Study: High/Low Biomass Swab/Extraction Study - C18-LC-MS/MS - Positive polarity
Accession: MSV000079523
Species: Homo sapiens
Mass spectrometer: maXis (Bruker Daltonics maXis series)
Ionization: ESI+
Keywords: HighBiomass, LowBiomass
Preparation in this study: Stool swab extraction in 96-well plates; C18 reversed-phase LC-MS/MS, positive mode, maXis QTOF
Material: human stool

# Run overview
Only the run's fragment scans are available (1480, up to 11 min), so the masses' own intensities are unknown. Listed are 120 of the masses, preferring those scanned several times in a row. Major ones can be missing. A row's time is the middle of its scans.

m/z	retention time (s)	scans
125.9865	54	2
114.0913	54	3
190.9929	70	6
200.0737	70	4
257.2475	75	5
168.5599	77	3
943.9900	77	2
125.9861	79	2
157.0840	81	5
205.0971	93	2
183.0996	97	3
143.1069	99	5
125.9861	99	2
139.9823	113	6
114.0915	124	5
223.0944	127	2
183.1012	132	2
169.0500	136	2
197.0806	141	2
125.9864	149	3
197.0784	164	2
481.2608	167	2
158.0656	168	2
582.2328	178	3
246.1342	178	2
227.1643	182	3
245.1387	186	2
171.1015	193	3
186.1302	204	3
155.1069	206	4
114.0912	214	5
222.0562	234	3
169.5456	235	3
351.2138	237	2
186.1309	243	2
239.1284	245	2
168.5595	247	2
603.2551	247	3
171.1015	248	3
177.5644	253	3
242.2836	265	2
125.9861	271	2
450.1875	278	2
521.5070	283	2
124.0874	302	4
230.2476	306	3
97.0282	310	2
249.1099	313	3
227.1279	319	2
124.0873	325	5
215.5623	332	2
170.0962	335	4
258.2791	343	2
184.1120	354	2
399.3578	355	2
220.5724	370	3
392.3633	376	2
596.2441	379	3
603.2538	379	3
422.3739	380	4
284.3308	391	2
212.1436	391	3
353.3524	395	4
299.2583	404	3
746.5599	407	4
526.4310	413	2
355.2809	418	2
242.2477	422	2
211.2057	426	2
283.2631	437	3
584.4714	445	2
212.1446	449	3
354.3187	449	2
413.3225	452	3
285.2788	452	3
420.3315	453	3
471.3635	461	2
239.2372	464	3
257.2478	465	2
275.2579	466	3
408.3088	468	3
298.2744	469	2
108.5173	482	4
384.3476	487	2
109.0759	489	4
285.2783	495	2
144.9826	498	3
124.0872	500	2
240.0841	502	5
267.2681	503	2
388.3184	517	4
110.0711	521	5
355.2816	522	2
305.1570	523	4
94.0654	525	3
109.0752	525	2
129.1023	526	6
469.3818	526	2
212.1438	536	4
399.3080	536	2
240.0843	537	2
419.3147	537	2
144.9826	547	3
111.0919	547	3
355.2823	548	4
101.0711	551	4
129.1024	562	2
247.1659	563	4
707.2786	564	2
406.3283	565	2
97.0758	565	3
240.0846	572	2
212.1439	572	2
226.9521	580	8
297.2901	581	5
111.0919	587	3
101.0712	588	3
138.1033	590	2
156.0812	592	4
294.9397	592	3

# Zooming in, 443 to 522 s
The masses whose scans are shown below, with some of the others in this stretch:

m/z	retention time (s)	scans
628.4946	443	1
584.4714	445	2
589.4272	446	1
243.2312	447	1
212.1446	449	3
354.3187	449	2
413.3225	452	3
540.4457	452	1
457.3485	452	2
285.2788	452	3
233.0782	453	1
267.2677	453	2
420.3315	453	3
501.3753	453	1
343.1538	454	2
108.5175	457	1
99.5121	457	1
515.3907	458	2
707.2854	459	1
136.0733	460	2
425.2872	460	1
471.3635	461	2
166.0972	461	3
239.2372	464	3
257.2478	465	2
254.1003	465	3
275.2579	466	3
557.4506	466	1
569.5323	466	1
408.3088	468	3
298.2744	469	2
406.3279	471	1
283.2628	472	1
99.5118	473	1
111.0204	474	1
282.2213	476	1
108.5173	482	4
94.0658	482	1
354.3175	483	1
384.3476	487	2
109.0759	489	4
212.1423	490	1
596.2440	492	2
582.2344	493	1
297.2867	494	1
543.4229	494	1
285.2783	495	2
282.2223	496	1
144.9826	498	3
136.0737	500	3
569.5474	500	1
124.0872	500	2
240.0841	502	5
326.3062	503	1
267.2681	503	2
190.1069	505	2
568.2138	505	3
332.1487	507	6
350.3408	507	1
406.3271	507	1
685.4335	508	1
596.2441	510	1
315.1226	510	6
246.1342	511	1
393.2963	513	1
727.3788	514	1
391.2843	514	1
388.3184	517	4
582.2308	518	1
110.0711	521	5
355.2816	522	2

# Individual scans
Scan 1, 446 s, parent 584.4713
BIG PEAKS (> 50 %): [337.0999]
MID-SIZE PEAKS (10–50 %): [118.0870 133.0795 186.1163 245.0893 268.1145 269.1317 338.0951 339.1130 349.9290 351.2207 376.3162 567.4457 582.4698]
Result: Ion formula probably C30H66NO9+. This scan alone may not settle the call. Some main peaks are unassigned, so the spectrum may be mixed.

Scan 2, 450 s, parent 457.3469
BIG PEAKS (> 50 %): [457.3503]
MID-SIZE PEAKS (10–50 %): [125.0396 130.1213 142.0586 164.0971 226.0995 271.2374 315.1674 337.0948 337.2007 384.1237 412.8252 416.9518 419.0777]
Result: Ion formula probably C24H50NaO6+. This ion alone may not settle the call. Some main peaks are unassigned, so the spectrum may be mixed.

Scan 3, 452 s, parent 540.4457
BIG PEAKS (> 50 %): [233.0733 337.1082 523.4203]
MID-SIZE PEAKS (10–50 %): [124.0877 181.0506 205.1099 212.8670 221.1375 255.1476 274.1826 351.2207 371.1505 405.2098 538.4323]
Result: Ion formula probably C28H62NO8+. This scan alone may not settle the call. Some main peaks are unassigned, so the spectrum may be mixed.

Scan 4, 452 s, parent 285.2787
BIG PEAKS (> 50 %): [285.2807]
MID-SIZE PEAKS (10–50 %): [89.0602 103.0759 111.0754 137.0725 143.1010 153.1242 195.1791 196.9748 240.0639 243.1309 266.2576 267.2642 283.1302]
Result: Ion formula probably C18H37O2+. Some main peaks are unassigned, so the spectrum may be mixed.

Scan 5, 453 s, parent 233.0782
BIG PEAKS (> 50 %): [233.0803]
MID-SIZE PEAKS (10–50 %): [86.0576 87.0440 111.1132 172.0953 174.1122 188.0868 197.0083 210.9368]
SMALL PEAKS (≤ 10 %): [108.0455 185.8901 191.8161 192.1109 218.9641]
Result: Small ions: 87.0440 C4H7O2+.

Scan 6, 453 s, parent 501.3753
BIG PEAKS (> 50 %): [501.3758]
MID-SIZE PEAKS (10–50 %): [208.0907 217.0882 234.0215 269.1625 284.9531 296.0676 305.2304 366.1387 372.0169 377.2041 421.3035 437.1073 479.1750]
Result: The ion is C26H54NaO7+. This ion alone may not settle the call. Some main peaks are unassigned, so the spectrum may be mixed.

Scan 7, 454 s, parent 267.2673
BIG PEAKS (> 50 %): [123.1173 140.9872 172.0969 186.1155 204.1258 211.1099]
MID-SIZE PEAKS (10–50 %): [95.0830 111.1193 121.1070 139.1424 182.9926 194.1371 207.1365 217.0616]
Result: The ion is C18H35O+. This scan alone may not settle the call. Some main peaks are unassigned, so the spectrum may be mixed.

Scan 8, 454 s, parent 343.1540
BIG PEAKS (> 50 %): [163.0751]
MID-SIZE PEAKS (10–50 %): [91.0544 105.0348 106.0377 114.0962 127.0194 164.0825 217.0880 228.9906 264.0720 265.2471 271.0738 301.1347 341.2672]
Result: [M+H]+ of C20H22O5; probably Di(propylene glycol) dibenzoate, CC(COCC(C)OC(=O)c1ccccc1)OC(=O)c1ccccc1 or a near isomer. Confidence 0.74.
Chance of each structure for C20H22O5 [M+H]+:
- Di(propylene glycol) dibenzoate, CC(COCC(C)OC(=O)c1ccccc1)OC(=O)c1ccccc1: 43%
- 2-(2-benzoyloxypropoxy)propyl benzoate, CC(COC(=O)c1ccccc1)OCC(C)OC(=O)c1ccccc1: 6%
- 3-(3-benzoyloxypropoxy)propyl benzoate, O=C(OCCCOCCCOC(=O)c1ccccc1)c1ccccc1: 6%
- none of these: 45%
Peaks:
- 91.0544: C7H7+
- 105.0348: C7H5O+
- 163.0751: C10H11O2+ loss of C10H12O3
- 217.0880: C13H13O3+ loss of C7H10O2

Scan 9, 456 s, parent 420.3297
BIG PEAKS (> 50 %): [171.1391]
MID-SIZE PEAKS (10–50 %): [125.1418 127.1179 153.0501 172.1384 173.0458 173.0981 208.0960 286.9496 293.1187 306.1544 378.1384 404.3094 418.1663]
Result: Ion formula probably C22H46NO6+. This scan alone may not settle the call. Some main peaks are unassigned, so the spectrum may be mixed.

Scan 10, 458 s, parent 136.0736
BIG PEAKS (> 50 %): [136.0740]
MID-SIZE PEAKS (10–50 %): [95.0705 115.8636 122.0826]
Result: Ion formula probably C6H11NNaO+. This scan alone may not settle the call.

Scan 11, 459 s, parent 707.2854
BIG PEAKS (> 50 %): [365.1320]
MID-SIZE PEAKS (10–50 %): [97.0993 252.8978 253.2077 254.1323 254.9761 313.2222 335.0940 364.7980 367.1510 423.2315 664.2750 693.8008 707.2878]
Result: [2M+Na]+ of C20H22O5; a weak lead is Di(propylene glycol) dibenzoate, CC(COCC(C)OC(=O)c1ccccc1)OC(=O)c1ccccc1 or something close to it. This ion alone may not settle the call. Confidence 0.57.

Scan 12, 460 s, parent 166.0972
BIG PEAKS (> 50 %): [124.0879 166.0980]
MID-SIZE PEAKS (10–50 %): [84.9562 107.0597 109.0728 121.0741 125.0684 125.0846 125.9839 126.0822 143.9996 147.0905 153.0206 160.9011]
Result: Ion formula probably C8H12N3O+. This scan alone may not settle the call.

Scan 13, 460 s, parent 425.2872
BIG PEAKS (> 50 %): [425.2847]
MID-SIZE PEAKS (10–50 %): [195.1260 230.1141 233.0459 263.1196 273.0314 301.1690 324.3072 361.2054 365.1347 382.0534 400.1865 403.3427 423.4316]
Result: Ion formula probably C22H42NaO6+. This ion alone may not settle the call. Some main peaks are unassigned, so the spectrum may be mixed.

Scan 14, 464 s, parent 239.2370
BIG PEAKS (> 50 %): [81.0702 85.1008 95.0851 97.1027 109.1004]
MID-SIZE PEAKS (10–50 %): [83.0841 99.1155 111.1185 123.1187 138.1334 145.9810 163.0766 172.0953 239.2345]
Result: The ion is C16H31O+. Confidence 0.94.
Chance of each structure for C16H30O [M+H]+:
- Hexadec-8-en-2-one, CCCCCCCC=CCCCCCC(C)=O: 15%
- 13-Methylpentadec-8-en-2-one, CCC(C)CCCC=CCCCCCC(C)=O: 6%
- none of these: 79%
Peaks:
- 81.0702: C6H9+ loss of C10H22O
- 83.0841: C6H11+ loss of C10H20O
- 85.1008: C6H13+ loss of C10H18O
- 95.0851: C7H11+ loss of C9H20O
- 97.1027: C7H13+ loss of C9H18O
- 99.1155: C7H15+ loss of C9H16O
- 109.1004: C8H13+ loss of C8H18O
- 239.2345: C16H31O+ precursor

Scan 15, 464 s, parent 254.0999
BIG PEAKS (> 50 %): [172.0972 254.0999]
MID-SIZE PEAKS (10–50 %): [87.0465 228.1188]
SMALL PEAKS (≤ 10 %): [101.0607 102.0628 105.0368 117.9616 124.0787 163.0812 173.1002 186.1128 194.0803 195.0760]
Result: Ion formula probably C10H17NNaO5+. Confidence 0.57.
Chance of each structure for C10H17NO5 [M+Na]+:
- 2-[acetyl(2-acetyloxyethyl)amino]ethyl acetate, CC(=O)OCCN(CCOC(C)=O)C(C)=O: 38%
- none of these: 62%
Peaks:
- 101.0607: C5H9O2+ loss of C5H8NNaO3
- 172.0972: C8H14NO3+ loss of C2H3NaO2
- 186.1128: C9H16NO3+ loss of CHNaO2
- 254.0999: C10H17NNaO5+ precursor

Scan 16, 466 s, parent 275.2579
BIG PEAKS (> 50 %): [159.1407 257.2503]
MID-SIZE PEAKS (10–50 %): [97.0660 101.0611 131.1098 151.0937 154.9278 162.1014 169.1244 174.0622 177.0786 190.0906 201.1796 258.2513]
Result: Ion formula probably C16H35O3+. This scan alone may not settle the call.

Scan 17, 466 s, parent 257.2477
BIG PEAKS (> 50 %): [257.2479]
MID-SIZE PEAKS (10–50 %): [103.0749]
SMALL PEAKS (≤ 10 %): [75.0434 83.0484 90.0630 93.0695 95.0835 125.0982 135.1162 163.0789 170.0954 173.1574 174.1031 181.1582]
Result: The ion is C16H33O2+.

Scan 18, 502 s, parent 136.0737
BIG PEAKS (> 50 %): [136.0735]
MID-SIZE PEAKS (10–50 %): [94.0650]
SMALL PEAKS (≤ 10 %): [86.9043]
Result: The ion is C6H11NNaO+. This ion alone may not settle the call. Confidence 0.96.
Peaks:
- 94.0650: C6H8N+
- 136.0735: C6H11NNaO+ precursor

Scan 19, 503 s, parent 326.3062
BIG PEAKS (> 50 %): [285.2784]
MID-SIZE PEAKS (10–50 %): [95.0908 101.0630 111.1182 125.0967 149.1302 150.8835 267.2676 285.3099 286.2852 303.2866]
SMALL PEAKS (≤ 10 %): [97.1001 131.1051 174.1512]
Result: The ion is C20H40NO2+. Confidence 0.97.
Peaks:
- 97.1001: C7H13+
- 111.1182: C8H15+
- 125.0967: C8H13O+
- 267.2676: C18H35O+ loss of C2H5NO
- 285.2784: C18H37O2+ loss of C2H3N

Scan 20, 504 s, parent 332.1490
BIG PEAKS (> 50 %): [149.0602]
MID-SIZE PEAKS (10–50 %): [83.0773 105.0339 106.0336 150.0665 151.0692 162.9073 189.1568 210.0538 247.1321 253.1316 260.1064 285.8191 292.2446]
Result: Ion formula probably C18H22NO5+. Confidence 0.59.
Peaks:
- 105.0339: C7H5O+
- 149.0602: C9H9O2+ loss of C9H13NO3
- 247.1321: C15H19O3+ loss of C3H3NO2
- 260.1064: C18H14NO+

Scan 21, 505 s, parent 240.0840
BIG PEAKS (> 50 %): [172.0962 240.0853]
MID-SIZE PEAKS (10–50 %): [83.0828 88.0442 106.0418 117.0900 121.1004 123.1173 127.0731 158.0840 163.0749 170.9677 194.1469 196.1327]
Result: Not annotated.

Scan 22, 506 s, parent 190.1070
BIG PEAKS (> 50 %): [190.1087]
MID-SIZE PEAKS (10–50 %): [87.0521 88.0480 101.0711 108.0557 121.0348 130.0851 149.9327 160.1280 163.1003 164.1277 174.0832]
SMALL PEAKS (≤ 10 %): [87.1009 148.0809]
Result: The ion is C8H16NO4+. This scan alone may not settle the call.

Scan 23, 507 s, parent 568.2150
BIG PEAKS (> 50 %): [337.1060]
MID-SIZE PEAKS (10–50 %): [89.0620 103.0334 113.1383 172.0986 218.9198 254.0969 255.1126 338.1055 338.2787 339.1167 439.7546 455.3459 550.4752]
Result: No annotation.

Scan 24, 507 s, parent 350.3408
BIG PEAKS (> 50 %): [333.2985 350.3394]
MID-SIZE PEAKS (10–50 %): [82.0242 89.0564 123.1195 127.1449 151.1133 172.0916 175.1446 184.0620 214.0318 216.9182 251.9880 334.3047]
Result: Small ions: 151.1133 C10H15O+.

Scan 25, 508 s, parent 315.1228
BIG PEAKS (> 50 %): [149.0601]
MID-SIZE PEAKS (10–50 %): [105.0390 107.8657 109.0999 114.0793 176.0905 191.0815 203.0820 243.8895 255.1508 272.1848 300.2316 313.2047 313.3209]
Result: Ion formula probably C18H19O5+. This scan alone may not settle the call. Some main peaks are unassigned, so the spectrum may be mixed.

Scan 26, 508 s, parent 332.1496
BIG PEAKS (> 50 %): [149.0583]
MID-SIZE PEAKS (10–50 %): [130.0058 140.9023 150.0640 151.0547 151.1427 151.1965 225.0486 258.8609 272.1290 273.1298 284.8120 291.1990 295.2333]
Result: Ion formula probably C18H22NO5+. Some main peaks are unassigned, so the spectrum may be mixed.

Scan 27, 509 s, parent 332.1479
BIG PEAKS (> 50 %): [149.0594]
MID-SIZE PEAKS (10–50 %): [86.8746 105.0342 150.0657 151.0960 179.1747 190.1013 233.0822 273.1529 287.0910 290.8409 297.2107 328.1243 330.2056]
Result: Ion formula probably C18H22NO5+. This scan alone may not settle the call. Some main peaks are unassigned, so the spectrum may be mixed.

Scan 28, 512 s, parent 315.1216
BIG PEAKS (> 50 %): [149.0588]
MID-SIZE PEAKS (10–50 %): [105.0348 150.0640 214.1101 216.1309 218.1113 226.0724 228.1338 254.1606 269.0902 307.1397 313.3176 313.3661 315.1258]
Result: Ion formula probably C18H19O5+. This scan alone may not settle the call. Some main peaks are unassigned, so the spectrum may be mixed.

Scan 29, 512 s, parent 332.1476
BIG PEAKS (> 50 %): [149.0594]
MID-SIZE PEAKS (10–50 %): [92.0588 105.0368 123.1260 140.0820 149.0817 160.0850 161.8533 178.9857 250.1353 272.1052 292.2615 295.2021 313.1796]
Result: Ion formula probably C18H22NO5+. This scan alone may not settle the call.

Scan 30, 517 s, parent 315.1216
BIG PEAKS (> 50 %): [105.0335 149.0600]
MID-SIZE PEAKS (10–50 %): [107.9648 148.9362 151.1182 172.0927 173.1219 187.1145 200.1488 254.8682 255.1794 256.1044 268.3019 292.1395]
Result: Ion formula probably C18H19O5+. This scan alone may not settle the call. Some main peaks are unassigned, so the spectrum may be mixed.

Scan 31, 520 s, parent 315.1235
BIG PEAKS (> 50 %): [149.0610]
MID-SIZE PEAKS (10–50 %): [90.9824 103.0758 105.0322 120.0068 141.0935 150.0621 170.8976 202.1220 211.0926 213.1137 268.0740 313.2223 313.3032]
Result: [M+H]+ of C18H18O5; a weak lead is Diethylene glycol dibenzoate, O=C(OCCOCCOC(=O)c1ccccc1)c1ccccc1 or something close to it. Some main peaks are unassigned, so the spectrum may be mixed.

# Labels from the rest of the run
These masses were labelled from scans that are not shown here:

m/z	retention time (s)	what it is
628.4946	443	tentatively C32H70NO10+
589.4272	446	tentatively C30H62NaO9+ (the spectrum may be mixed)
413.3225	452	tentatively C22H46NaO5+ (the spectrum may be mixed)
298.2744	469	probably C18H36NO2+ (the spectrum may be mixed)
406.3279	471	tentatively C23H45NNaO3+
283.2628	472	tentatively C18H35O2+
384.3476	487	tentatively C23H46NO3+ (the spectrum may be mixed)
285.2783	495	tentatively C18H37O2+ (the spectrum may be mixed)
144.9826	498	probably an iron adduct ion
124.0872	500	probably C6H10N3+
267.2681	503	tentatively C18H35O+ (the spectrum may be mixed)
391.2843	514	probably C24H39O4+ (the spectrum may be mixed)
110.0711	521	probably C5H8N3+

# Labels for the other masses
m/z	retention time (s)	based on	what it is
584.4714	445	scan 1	tentatively C30H66NO9+ (the spectrum may be mixed)
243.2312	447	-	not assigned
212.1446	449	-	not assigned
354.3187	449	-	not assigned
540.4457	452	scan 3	tentatively C28H62NO8+ (the spectrum may be mixed)
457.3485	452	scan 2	tentatively C24H50NaO6+ (the spectrum may be mixed)
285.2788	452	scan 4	tentatively C18H37O2+ (the spectrum may be mixed)
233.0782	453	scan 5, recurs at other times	not assigned (perhaps background, or a peak's tail)
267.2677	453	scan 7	probably C18H35O+ (the spectrum may be mixed)
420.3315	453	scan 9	tentatively C22H46NO6+ (the spectrum may be mixed)
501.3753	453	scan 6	probably C26H54NaO7+ (the spectrum may be mixed)
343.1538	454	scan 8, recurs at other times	likely Di(propylene glycol) dibenzoate or an isomer, C20H22O5 [M+H]+, usually a lab contaminant (perhaps background, or a peak's tail)
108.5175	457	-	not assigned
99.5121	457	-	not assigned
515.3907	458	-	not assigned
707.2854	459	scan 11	tentatively Di(propylene glycol) dibenzoate or an isomer, C20H22O5 [2M+Na]+, usually a lab contaminant
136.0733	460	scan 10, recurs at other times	tentatively C6H11NNaO+ (perhaps background, or a peak's tail)
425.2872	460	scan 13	tentatively C22H42NaO6+ (the spectrum may be mixed)
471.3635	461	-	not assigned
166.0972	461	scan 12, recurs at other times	tentatively C8H12N3O+ (perhaps background, or a peak's tail)
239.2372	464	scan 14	C16H31O+
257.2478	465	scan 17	probably C16H33O2+
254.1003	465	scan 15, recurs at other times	tentatively C10H17NNaO5+ (perhaps background, or a peak's tail)
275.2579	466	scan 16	tentatively C16H35O3+
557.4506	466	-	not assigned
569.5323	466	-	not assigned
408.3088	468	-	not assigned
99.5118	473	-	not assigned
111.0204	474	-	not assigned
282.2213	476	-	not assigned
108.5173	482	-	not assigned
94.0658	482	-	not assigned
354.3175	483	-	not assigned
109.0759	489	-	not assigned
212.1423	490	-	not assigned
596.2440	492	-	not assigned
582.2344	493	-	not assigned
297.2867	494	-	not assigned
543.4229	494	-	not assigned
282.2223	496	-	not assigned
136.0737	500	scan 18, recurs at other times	probably C6H11NNaO+ (perhaps background, or a peak's tail)
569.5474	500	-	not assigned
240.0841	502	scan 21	not assigned
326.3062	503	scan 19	C20H40NO2+
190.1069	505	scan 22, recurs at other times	probably C8H16NO4+ (perhaps background, or a peak's tail)
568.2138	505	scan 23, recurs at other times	not assigned (perhaps background, or a peak's tail)
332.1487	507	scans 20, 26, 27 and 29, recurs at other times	tentatively C18H22NO5+ (perhaps background, or a peak's tail)
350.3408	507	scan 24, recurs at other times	not assigned (perhaps background, or a peak's tail)
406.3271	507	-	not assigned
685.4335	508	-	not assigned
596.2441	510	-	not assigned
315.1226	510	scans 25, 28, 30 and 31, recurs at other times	tentatively Diethylene glycol dibenzoate or an isomer, C18H18O5 [M+H]+ (the spectrum may be mixed), usually a lab contaminant (perhaps background, or a peak's tail)
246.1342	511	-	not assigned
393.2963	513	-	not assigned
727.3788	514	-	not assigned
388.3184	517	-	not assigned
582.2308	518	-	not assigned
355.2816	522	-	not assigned